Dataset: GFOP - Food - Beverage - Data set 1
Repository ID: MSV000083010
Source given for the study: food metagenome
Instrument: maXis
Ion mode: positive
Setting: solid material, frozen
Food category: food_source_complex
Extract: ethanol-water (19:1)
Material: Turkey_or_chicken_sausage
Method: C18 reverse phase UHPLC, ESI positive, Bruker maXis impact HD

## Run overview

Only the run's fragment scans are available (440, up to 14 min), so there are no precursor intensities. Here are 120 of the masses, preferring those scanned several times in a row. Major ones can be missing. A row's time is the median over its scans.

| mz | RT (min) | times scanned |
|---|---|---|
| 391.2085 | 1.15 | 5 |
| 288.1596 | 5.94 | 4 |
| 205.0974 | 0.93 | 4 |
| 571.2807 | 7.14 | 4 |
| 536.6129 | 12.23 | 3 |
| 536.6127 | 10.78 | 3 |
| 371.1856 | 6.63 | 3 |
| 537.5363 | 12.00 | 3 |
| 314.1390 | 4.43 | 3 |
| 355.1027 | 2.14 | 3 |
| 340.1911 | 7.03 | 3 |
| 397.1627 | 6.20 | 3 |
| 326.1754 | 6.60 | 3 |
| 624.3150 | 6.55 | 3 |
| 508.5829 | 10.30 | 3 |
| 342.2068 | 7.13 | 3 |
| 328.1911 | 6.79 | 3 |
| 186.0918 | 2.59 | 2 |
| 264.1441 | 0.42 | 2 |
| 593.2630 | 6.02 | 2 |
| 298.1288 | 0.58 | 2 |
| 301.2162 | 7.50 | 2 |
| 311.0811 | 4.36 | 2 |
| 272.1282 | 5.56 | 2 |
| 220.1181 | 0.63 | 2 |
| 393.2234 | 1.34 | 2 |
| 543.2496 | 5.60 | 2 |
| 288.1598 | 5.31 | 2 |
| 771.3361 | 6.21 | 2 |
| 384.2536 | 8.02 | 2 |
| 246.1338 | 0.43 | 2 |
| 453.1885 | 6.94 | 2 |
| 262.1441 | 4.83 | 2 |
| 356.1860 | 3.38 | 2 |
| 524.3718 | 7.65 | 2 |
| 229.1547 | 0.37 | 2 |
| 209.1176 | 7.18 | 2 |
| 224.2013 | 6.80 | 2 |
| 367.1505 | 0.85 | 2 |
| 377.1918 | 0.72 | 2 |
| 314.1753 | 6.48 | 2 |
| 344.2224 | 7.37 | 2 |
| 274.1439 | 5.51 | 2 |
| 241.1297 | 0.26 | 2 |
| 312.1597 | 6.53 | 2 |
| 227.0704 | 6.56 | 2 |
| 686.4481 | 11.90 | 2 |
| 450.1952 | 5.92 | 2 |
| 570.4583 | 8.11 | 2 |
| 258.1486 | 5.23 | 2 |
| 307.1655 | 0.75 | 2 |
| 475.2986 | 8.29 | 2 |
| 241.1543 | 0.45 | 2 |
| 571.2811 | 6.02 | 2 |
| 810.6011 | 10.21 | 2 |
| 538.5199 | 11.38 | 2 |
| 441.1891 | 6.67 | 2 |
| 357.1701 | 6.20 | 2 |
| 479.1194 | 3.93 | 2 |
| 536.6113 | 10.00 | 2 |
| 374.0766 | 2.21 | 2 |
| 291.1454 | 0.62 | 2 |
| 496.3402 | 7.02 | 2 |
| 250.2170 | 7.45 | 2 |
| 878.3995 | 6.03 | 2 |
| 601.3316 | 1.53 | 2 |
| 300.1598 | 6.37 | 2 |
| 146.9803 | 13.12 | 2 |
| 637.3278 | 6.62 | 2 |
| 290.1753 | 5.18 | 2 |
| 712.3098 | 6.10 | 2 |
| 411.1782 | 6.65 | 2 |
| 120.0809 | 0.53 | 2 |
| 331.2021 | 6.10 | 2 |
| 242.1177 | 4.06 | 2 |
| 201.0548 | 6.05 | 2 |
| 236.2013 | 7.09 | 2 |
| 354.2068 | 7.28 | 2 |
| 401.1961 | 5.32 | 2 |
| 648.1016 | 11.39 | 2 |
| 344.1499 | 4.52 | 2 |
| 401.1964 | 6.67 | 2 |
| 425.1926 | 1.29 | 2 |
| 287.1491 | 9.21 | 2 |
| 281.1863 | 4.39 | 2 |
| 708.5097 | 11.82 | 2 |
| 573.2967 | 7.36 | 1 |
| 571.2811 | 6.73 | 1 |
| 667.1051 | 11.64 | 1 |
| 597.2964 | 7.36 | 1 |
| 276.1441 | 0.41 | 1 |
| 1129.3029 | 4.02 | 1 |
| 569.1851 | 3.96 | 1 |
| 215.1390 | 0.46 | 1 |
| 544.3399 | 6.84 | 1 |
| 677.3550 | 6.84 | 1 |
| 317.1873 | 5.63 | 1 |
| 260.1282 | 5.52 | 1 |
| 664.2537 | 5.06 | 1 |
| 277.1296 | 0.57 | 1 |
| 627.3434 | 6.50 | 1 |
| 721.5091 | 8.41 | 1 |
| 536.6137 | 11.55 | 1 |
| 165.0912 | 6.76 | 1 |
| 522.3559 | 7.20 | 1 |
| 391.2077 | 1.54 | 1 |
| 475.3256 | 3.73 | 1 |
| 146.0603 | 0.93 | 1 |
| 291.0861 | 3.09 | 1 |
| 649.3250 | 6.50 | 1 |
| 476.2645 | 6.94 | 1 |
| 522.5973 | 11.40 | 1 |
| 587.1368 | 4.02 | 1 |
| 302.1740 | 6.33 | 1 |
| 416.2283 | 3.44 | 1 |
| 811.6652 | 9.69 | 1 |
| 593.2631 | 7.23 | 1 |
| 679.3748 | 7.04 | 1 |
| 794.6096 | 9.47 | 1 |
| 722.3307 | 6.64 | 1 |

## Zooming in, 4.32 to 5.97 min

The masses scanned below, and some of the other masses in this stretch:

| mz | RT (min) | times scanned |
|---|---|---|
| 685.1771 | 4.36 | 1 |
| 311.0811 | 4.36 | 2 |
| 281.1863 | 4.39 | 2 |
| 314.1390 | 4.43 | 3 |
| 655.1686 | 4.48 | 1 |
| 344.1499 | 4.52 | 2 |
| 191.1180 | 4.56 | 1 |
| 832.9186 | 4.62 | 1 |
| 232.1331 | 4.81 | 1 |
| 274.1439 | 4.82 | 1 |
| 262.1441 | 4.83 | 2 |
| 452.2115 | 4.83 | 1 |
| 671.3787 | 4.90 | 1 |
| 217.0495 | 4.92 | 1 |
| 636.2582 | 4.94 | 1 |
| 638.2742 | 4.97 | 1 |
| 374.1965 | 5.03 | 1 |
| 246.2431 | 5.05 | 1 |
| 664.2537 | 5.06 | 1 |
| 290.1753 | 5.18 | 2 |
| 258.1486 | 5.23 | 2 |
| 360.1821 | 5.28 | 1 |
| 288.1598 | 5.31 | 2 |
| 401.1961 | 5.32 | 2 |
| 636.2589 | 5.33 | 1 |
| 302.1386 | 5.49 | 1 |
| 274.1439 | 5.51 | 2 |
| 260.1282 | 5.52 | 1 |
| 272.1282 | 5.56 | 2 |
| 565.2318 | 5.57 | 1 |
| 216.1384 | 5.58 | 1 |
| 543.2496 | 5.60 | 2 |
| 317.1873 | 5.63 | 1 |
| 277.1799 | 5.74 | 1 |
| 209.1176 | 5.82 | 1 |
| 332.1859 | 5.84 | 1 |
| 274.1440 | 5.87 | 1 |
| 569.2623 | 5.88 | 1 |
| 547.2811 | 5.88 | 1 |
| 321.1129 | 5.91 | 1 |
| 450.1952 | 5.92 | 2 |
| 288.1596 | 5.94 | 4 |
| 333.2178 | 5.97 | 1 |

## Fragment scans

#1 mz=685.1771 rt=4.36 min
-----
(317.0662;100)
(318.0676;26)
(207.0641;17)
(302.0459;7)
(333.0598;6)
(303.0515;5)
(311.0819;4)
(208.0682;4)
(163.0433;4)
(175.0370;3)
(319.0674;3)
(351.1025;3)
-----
The ion is C33H33O16+. (p = 0.98). Class: Flavonoids.
Peak formulas, by exact mass: m/z 333.0598 C16H13O8+; m/z 317.0662 C16H13O7+; m/z 303.0515 C15H11O7+

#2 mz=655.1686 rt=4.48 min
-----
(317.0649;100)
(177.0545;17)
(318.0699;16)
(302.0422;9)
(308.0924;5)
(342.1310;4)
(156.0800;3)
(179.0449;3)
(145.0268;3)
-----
The ion is C32H31O15+. (p = 1.00). Class: Flavonoids.
Peak formulas, by exact mass: m/z 317.0649 C16H13O7+; m/z 177.0545 C10H9O3+

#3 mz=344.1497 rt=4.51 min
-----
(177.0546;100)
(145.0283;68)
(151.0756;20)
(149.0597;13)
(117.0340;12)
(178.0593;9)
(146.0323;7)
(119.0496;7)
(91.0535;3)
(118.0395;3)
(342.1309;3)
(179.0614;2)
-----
Putatively n-feruloyl-3-methoxytyramine (C19H21NO5, [M+H]+): COc1cc(C=CC(O)=NCCc2ccc(O)c(OC)c2)ccc1O. Compound class: Phenylpropanoids and polyketides > Cinnamic acids and derivatives.
Peak formulas, by exact mass: m/z 177.0546 C10H9O3+; m/z 151.0756 C9H11O2+; m/z 149.0597 C9H9O2+; m/z 145.0283 C9H5O2+; m/z 119.0496 C8H7O+; m/z 117.0340 C8H5O+

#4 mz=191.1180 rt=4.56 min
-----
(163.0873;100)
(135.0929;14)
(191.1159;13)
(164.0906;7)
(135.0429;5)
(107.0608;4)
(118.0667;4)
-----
Likely formula C11H14N2O ([M+H]+, ion C11H15N2O+). (p = 0.87).
Peak formulas, by exact mass: m/z 163.0873 C9H11N2O+ (C2H4 lost); m/z 135.0929 C8H11N2+ (C3H4O lost)

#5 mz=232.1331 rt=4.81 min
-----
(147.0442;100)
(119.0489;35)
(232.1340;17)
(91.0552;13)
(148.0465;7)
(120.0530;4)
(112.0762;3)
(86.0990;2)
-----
The ion is C14H18NO2+. (p = 1.00). Class: Cinnamic acids and derivatives.
Peak formulas, by exact mass: m/z 232.1340 C14H18NO2+ precursor; m/z 147.0442 C9H7O2+ (C5H11N lost); m/z 119.0489 C8H7O+; m/z 91.0552 C7H7+

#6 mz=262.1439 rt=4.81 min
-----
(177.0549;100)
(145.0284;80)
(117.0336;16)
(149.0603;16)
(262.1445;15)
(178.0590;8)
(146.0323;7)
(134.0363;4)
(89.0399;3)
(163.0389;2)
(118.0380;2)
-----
The ion is C15H20NO3+. (p = 1.00). Class: Cinnamic acids and derivatives.
Peak formulas, by exact mass: m/z 262.1445 C15H20NO3+ precursor; m/z 177.0549 C10H9O3+ (C5H11N lost); m/z 149.0603 C9H9O2+; m/z 145.0284 C9H5O2+; m/z 117.0336 C8H5O+

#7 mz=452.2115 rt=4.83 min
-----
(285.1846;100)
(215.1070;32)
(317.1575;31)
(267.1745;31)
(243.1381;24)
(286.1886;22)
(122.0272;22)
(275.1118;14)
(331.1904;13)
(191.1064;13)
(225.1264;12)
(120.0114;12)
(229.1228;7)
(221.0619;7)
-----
Likely formula C23H33NO6S ([M+H]+, ion C23H34NO6S+). (p = 0.92). Class: Prenol lipids.
Peak formulas, by exact mass: m/z 331.1904 C20H27O4+; m/z 317.1575 C19H25O2S+; m/z 285.1846 C19H25O2+; m/z 267.1745 C19H23O+; m/z 243.1381 C16H19O2+; m/z 229.1228 C15H17O2+; m/z 215.1070 C14H15O2+; m/z 191.1064 C12H15O2+; m/z 122.0272 C3H8NO2S+; m/z 120.0114 C3H6NO2S+

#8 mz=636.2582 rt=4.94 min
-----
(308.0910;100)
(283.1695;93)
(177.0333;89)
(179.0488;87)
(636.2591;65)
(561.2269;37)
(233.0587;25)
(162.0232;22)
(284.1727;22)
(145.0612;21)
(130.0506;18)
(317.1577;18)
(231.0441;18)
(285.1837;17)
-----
Ion formula probably C30H42N3O10S+. (p = 0.69). Class: Carboxylic acids and derivatives.
Peak formulas, by exact mass: m/z 636.2591 C30H42N3O10S+ precursor; m/z 561.2269 C28H37N2O8S+ (C2H5NO2 lost); m/z 317.1577 C19H25O2S+; m/z 308.0910 C10H18N3O6S+; m/z 285.1837 C17H23N3O+•; m/z 162.0232 C5H8NO3S+; m/z 145.0612 C5H9N2O3+; m/z 130.0506 C5H8NO3+

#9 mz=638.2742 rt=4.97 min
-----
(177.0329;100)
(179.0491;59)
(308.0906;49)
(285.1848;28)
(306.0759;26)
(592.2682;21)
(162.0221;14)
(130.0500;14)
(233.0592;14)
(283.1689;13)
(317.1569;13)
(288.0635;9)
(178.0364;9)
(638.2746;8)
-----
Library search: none. No confident formula. Mass differences fit CH2O2 to 592.2682. By mass alone: 130.0500 C5H8NO3+.

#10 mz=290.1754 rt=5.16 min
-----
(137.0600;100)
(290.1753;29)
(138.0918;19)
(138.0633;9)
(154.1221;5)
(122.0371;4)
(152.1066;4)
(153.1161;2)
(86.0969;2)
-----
The ion is C17H24NO3+. (p = 0.99). Class: Phenols.
Peak formulas, by exact mass: m/z 290.1753 C17H24NO3+ precursor; m/z 154.1221 C9H16NO+; m/z 138.0918 C8H12NO+; m/z 137.0600 C8H9O2+

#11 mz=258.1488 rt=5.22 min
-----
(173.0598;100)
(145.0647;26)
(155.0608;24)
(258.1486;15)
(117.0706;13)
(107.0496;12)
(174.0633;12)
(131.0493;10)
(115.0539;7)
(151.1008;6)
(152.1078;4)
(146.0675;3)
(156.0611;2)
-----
The ion is C16H20NO2+. (p = 1.00).
Peak formulas, by exact mass: m/z 258.1486 C16H20NO2+ precursor; m/z 173.0598 C11H9O2+ (C5H11N lost); m/z 145.0647 C10H9O+; m/z 131.0493 C9H7O+; m/z 117.0706 C9H9+; m/z 115.0539 C9H7+; m/z 107.0496 C7H7O+

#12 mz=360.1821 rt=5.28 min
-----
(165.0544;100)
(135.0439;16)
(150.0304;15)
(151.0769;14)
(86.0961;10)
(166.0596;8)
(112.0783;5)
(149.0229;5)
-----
The ion is C20H26NO5+. (p = 0.98).
Peak formulas, by exact mass: m/z 165.0544 C9H9O3+; m/z 150.0304 C8H6O3+•; m/z 149.0229 C8H5O3+; m/z 135.0439 C8H7O2+; m/z 86.0961 C5H12N+

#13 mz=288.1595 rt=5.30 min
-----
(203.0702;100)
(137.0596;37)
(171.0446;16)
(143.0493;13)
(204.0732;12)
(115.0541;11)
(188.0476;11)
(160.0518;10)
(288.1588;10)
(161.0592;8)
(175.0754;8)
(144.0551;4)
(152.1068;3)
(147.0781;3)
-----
The ion is C17H22NO3+. (p = 1.00). Class: Phenols.
Peak formulas, by exact mass: m/z 288.1588 C17H22NO3+ precursor; m/z 203.0702 C12H11O3+ (C5H11N lost); m/z 188.0476 C11H8O3+•; m/z 175.0754 C11H11O2+; m/z 171.0446 C11H7O2+; m/z 161.0592 C10H9O2+; m/z 160.0518 C10H8O2+•; m/z 143.0493 C10H7O+; m/z 137.0596 C8H9O2+; m/z 115.0541 C9H7+

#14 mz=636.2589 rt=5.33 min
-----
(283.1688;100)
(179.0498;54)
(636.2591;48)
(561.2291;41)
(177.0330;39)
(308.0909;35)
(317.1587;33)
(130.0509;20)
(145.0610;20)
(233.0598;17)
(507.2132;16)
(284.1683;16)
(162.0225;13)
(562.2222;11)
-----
Ion formula probably C30H42N3O10S+. (p = 0.69). Class: Carboxylic acids and derivatives.
Peak formulas, by exact mass: m/z 636.2591 C30H42N3O10S+ precursor; m/z 562.2222 C27H36N3O8S+ (C3H6O2 lost); m/z 561.2291 C28H37N2O8S+ (C2H5NO2 lost); m/z 507.2132 C28H31N2O7+; m/z 308.0909 C10H18N3O6S+; m/z 284.1683 C15H26NO2S+; m/z 162.0225 C5H8NO3S+; m/z 145.0610 C5H9N2O3+; m/z 130.0509 C5H8NO3+

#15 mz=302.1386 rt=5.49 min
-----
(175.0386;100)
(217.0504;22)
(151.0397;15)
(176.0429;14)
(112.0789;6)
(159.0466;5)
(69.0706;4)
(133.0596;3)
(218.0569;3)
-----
The ion is C17H20NO4+. (p = 0.95).
Peak formulas, by exact mass: m/z 217.0504 C12H9O4+ (C5H11N lost); m/z 175.0386 C10H7O3+; m/z 151.0397 C8H7O3+

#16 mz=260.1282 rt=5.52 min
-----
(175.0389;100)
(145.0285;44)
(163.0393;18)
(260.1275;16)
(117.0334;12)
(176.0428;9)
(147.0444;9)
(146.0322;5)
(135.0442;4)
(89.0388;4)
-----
Neutral formula C15H17NO3 ([M+H]+); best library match Ilepcimide, SMILES O=C(C=Cc1ccc2c(c1)OCO2)N1CCCCC1. (Cinnamic acids and derivatives).
Peak formulas, by exact mass: m/z 260.1275 C15H18NO3+ precursor; m/z 175.0389 C10H7O3+ (piece *C(=O)C=Cc1ccc2c(c1)OCO2); m/z 163.0393 C9H7O3+ caffeoyl acylium; m/z 147.0444 C9H7O2+ coumaroyl acylium; m/z 145.0285 C9H5O2+; m/z 135.0442 C8H7O2+; m/z 117.0334 C8H5O+; m/z 89.0388 C7H5+

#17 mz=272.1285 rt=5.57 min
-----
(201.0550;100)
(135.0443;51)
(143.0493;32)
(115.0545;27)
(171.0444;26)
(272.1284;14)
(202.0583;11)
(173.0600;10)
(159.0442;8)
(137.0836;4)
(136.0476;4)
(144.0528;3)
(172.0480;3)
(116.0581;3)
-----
Level 2: Piperyline | C16H17NO3 | [M+H]+ | O=C(C=CC=Cc1ccc2c(c1)OCO2)N1CCCC1. (Organoheterocyclic compounds / Benzodioxoles).
Peak formulas, by exact mass: m/z 272.1284 C16H18NO3+ precursor; m/z 201.0550 C12H9O3+ (piece *C(=O)C=CC=Cc1ccc2c(c1)OCO2); m/z 173.0600 C11H9O2+ (piece *C=CC=Cc1ccc2c(c1)OCO2); m/z 171.0444 C11H7O2+; m/z 159.0442 C10H7O2+; m/z 143.0493 C10H7O+; m/z 135.0443 C8H7O2+; m/z 115.0545 C9H7+

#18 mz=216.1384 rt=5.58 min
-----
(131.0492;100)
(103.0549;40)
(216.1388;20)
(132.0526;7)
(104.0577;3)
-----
The ion is C14H18NO+. (p = 1.00). Class: Cinnamic acids and derivatives.
Peak formulas, by exact mass: m/z 216.1388 C14H18NO+ precursor; m/z 131.0492 C9H7O+ (C5H11N lost); m/z 103.0549 C8H7+

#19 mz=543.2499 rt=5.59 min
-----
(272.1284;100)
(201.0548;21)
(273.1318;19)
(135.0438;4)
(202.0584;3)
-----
Appears at about the same time as scan 17, and the two masses fit one molecule, C16H17NO3, as [M+H]+ there and [2M+H]+ here. The ion is then C32H35N2O6+.
Peak formulas, by exact mass: m/z 272.1284 C16H18NO3+; m/z 201.0548 C12H9O3+; m/z 135.0438 C8H7O2+

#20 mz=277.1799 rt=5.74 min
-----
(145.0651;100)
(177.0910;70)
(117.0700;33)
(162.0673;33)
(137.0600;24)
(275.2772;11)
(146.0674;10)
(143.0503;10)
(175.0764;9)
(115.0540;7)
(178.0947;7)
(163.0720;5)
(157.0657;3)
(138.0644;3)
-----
Putatively 6-Gingerol (C17H26O4, [M+H-H2O]+): CCCCCC(O)CC(=O)CCc1ccc(O)c(OC)c1. (Benzenoids > Phenols).
Peak formulas, by exact mass: m/z 177.0910 C11H13O2+; m/z 175.0764 C11H11O2+; m/z 162.0673 C10H10O2+•; m/z 145.0651 C10H9O+; m/z 143.0503 C10H7O+; m/z 137.0600 C8H9O2+; m/z 117.0700 C9H9+; m/z 115.0540 C9H7+

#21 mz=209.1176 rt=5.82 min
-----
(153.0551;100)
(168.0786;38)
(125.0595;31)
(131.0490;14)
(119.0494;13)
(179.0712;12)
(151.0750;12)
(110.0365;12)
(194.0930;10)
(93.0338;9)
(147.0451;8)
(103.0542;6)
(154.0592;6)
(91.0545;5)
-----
Likely formula C12H16O3 ([M+H]+, ion C12H17O3+). (p = 0.99). Class: Phenol ethers.
Peak formulas, by exact mass: m/z 179.0712 C10H11O3+ (C2H6 lost); m/z 168.0786 C9H12O3+•; m/z 153.0551 C8H9O3+ (C4H8 lost); m/z 151.0750 C9H11O2+ (C3H6O lost); m/z 147.0451 C9H7O2+; m/z 131.0490 C9H7O+; m/z 125.0595 C7H9O2+ (C5H8O lost); m/z 119.0494 C8H7O+ (C4H10O2 lost); m/z 110.0365 C6H6O2+•; m/z 103.0542 C8H7+; m/z 93.0338 C6H5O+; m/z 91.0545 C7H7+
Chance of each structure for C12H16O3 [M+H]+: 0.55 Elemicin, C=CCc1cc(OC)c(OC)c(OC)c1; 0.20 gamma-Asarone, C=CCc1cc(OC)c(OC)cc1OC; 0.25 other

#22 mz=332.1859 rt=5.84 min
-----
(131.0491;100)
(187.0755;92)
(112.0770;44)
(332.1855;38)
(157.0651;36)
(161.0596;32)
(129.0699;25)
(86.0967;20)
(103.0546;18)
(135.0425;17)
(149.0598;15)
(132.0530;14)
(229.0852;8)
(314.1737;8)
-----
The ion is C19H26NO4+. (p = 0.99). Class: Benzodioxoles.
Peak formulas, by exact mass: m/z 332.1855 C19H26NO4+ precursor; m/z 187.0755 C12H11O2+; m/z 161.0596 C10H9O2+; m/z 157.0651 C11H9O+; m/z 149.0598 C9H9O2+; m/z 131.0491 C9H7O+; m/z 129.0699 C10H9+; m/z 103.0546 C8H7+; m/z 86.0967 C5H12N+

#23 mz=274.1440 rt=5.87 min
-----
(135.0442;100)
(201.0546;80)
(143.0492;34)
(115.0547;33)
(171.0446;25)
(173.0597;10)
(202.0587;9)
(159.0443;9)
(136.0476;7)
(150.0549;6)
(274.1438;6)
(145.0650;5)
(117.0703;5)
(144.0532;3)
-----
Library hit: Piperlonguminine; C16H19NO3; [M+H]+; c1cc2c(cc1C=CC=CC(=O)NCC(C)C)OCO2. (Organoheterocyclic compounds > Benzodioxoles).
Peak formulas, by exact mass: m/z 274.1438 C16H20NO3+ precursor; m/z 201.0546 C12H9O3+ (piece *C(=O)C=CC=Cc1ccc2c(c1)OCO2); m/z 173.0597 C11H9O2+ (piece *C=CC=Cc1ccc2c(c1)OCO2); m/z 171.0446 C11H7O2+; m/z 159.0443 C10H7O2+; m/z 150.0549 C8H8NO2+; m/z 145.0650 C10H9O+; m/z 143.0492 C10H7O+; m/z 135.0442 C8H7O2+; m/z 117.0703 C9H9+; m/z 115.0547 C9H7+

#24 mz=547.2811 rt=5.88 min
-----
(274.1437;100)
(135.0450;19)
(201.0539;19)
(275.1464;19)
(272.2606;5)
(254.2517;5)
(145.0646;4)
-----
Comes out with scan 23, and together they fit one molecule, C16H19NO3, as [M+H]+ there and [2M+H]+ here. So this ion is probably C32H39N2O6+.
Peak formulas, by exact mass: m/z 274.1437 C16H20NO3+; m/z 135.0450 C8H7O2+

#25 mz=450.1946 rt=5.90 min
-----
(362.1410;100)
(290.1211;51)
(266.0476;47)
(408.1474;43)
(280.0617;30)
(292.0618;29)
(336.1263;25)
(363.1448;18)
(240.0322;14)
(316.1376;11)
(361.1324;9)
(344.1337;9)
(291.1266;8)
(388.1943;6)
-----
Ion formula probably C23H32NO6S+. (p = 0.75).
Peak formulas, by exact mass: m/z 408.1474 C20H26NO6S+ (C3H6 lost); m/z 388.1943 C22H30NO3S+ (CH2O3 lost); m/z 336.1263 C17H22NO4S+; m/z 316.1376 C18H22NO2S+; m/z 290.1211 C16H20NO2S+; m/z 266.0476 C12H12NO4S+; m/z 240.0322 C10H10NO4S+

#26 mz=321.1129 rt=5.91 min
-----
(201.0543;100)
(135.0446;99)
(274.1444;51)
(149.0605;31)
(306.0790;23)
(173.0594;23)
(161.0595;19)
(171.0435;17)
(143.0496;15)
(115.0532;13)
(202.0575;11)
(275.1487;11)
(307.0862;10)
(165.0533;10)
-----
The ion is C20H17O4+. A better scan would help confirm this. (p = 0.96).
Peak formulas, by exact mass: m/z 201.0543 C12H9O3+; m/z 173.0594 C11H9O2+; m/z 171.0435 C11H7O2+; m/z 161.0595 C10H9O2+; m/z 149.0605 C9H9O2+; m/z 143.0496 C10H7O+; m/z 135.0446 C8H7O2+

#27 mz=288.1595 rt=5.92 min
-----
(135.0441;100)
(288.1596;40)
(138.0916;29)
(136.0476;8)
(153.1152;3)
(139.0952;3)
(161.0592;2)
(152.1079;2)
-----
Putatively Piperanine (C17H21NO3, [M+H]+): O=C(C=CCCc1ccc2c(c1)OCO2)N1CCCCC1. Compound class: Organoheterocyclic compounds / Benzodioxoles.
Peak formulas, by exact mass: m/z 288.1596 C17H22NO3+ precursor; m/z 161.0592 C10H9O2+; m/z 152.1079 C9H14NO+ (piece *CC=CC(=O)N1CCCCC1); m/z 138.0916 C8H12NO+ (piece *C=CC(=O)N1CCCCC1); m/z 135.0441 C8H7O2+ methylenedioxybenzyl or methoxybenzoyl

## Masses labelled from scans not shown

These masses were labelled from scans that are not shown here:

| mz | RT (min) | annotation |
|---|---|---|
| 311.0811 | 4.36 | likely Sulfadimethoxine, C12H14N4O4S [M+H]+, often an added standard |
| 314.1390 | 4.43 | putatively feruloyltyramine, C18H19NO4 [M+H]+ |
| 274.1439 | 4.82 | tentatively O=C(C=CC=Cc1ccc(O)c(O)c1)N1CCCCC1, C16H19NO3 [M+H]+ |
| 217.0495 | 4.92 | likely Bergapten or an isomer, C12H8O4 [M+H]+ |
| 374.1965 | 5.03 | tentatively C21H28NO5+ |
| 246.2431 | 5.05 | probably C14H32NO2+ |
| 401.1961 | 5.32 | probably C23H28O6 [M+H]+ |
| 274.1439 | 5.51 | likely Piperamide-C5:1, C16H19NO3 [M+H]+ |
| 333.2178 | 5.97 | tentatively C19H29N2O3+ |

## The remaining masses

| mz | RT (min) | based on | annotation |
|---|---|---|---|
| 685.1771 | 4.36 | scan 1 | C33H33O16+ |
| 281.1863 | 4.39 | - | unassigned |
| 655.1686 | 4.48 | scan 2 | C32H31O15+ |
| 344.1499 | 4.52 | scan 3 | putatively n-feruloyl-3-methoxytyramine, C19H21NO5 [M+H]+ |
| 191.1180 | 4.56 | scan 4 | probably C11H14N2O [M+H]+ |
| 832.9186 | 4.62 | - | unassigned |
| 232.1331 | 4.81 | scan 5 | C14H18NO2+ |
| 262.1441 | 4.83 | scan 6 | C15H20NO3+ |
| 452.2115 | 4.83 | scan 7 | probably C23H33NO6S [M+H]+ |
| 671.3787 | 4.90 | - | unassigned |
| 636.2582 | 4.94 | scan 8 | tentatively C30H42N3O10S+ |
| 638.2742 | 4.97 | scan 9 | unassigned |
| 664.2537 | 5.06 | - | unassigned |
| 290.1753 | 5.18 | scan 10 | C17H24NO3+ |
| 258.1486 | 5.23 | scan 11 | C16H20NO2+ |
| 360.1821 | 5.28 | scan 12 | C20H26NO5+ |
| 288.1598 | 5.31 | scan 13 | C17H22NO3+ |
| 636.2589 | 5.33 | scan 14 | tentatively C30H42N3O10S+ |
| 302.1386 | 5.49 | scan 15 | C17H20NO4+ |
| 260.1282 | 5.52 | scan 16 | putatively Ilepcimide, C15H17NO3 [M+H]+ |
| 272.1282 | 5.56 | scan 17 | putatively Piperyline, C16H17NO3 [M+H]+ |
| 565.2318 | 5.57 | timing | probably [2M+Na]+ of the molecule that gives 272.1282 (putatively Piperyline) |
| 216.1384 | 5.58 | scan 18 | C14H18NO+ |
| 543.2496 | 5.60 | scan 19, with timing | probably [2M+H]+ of the molecule that gives 272.1282 (putatively Piperyline) |
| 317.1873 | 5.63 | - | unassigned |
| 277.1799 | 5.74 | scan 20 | putatively 6-Gingerol, C17H26O4 [M+H-H2O]+ |
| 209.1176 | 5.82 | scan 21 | probably C12H16O3 [M+H]+ |
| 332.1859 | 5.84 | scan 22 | C19H26NO4+ |
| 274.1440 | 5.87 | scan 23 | putatively Piperlonguminine, C16H19NO3 [M+H]+ |
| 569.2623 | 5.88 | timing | probably [2M+Na]+ of the molecule that gives 274.1440 (putatively Piperlonguminine) |
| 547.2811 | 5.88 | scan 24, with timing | probably [2M+H]+ of the molecule that gives 274.1440 (putatively Piperlonguminine) |
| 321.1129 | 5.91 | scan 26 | probably C20H17O4+ |
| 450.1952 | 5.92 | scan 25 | tentatively C23H32NO6S+ |
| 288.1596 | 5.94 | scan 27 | putatively Piperanine, C17H21NO3 [M+H]+ |

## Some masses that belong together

- At 5.56 min, 3 masses probably come from one molecule, putatively Piperyline (C16H17NO3): 272.1282 [M+H]+, 543.2496 [2M+H]+ and 565.2318 [2M+Na]+.
- At 5.87 min, 3 masses probably come from one molecule, putatively Piperlonguminine (C16H19NO3): 274.1440 [M+H]+, 547.2811 [2M+H]+ and 569.2623 [2M+Na]+.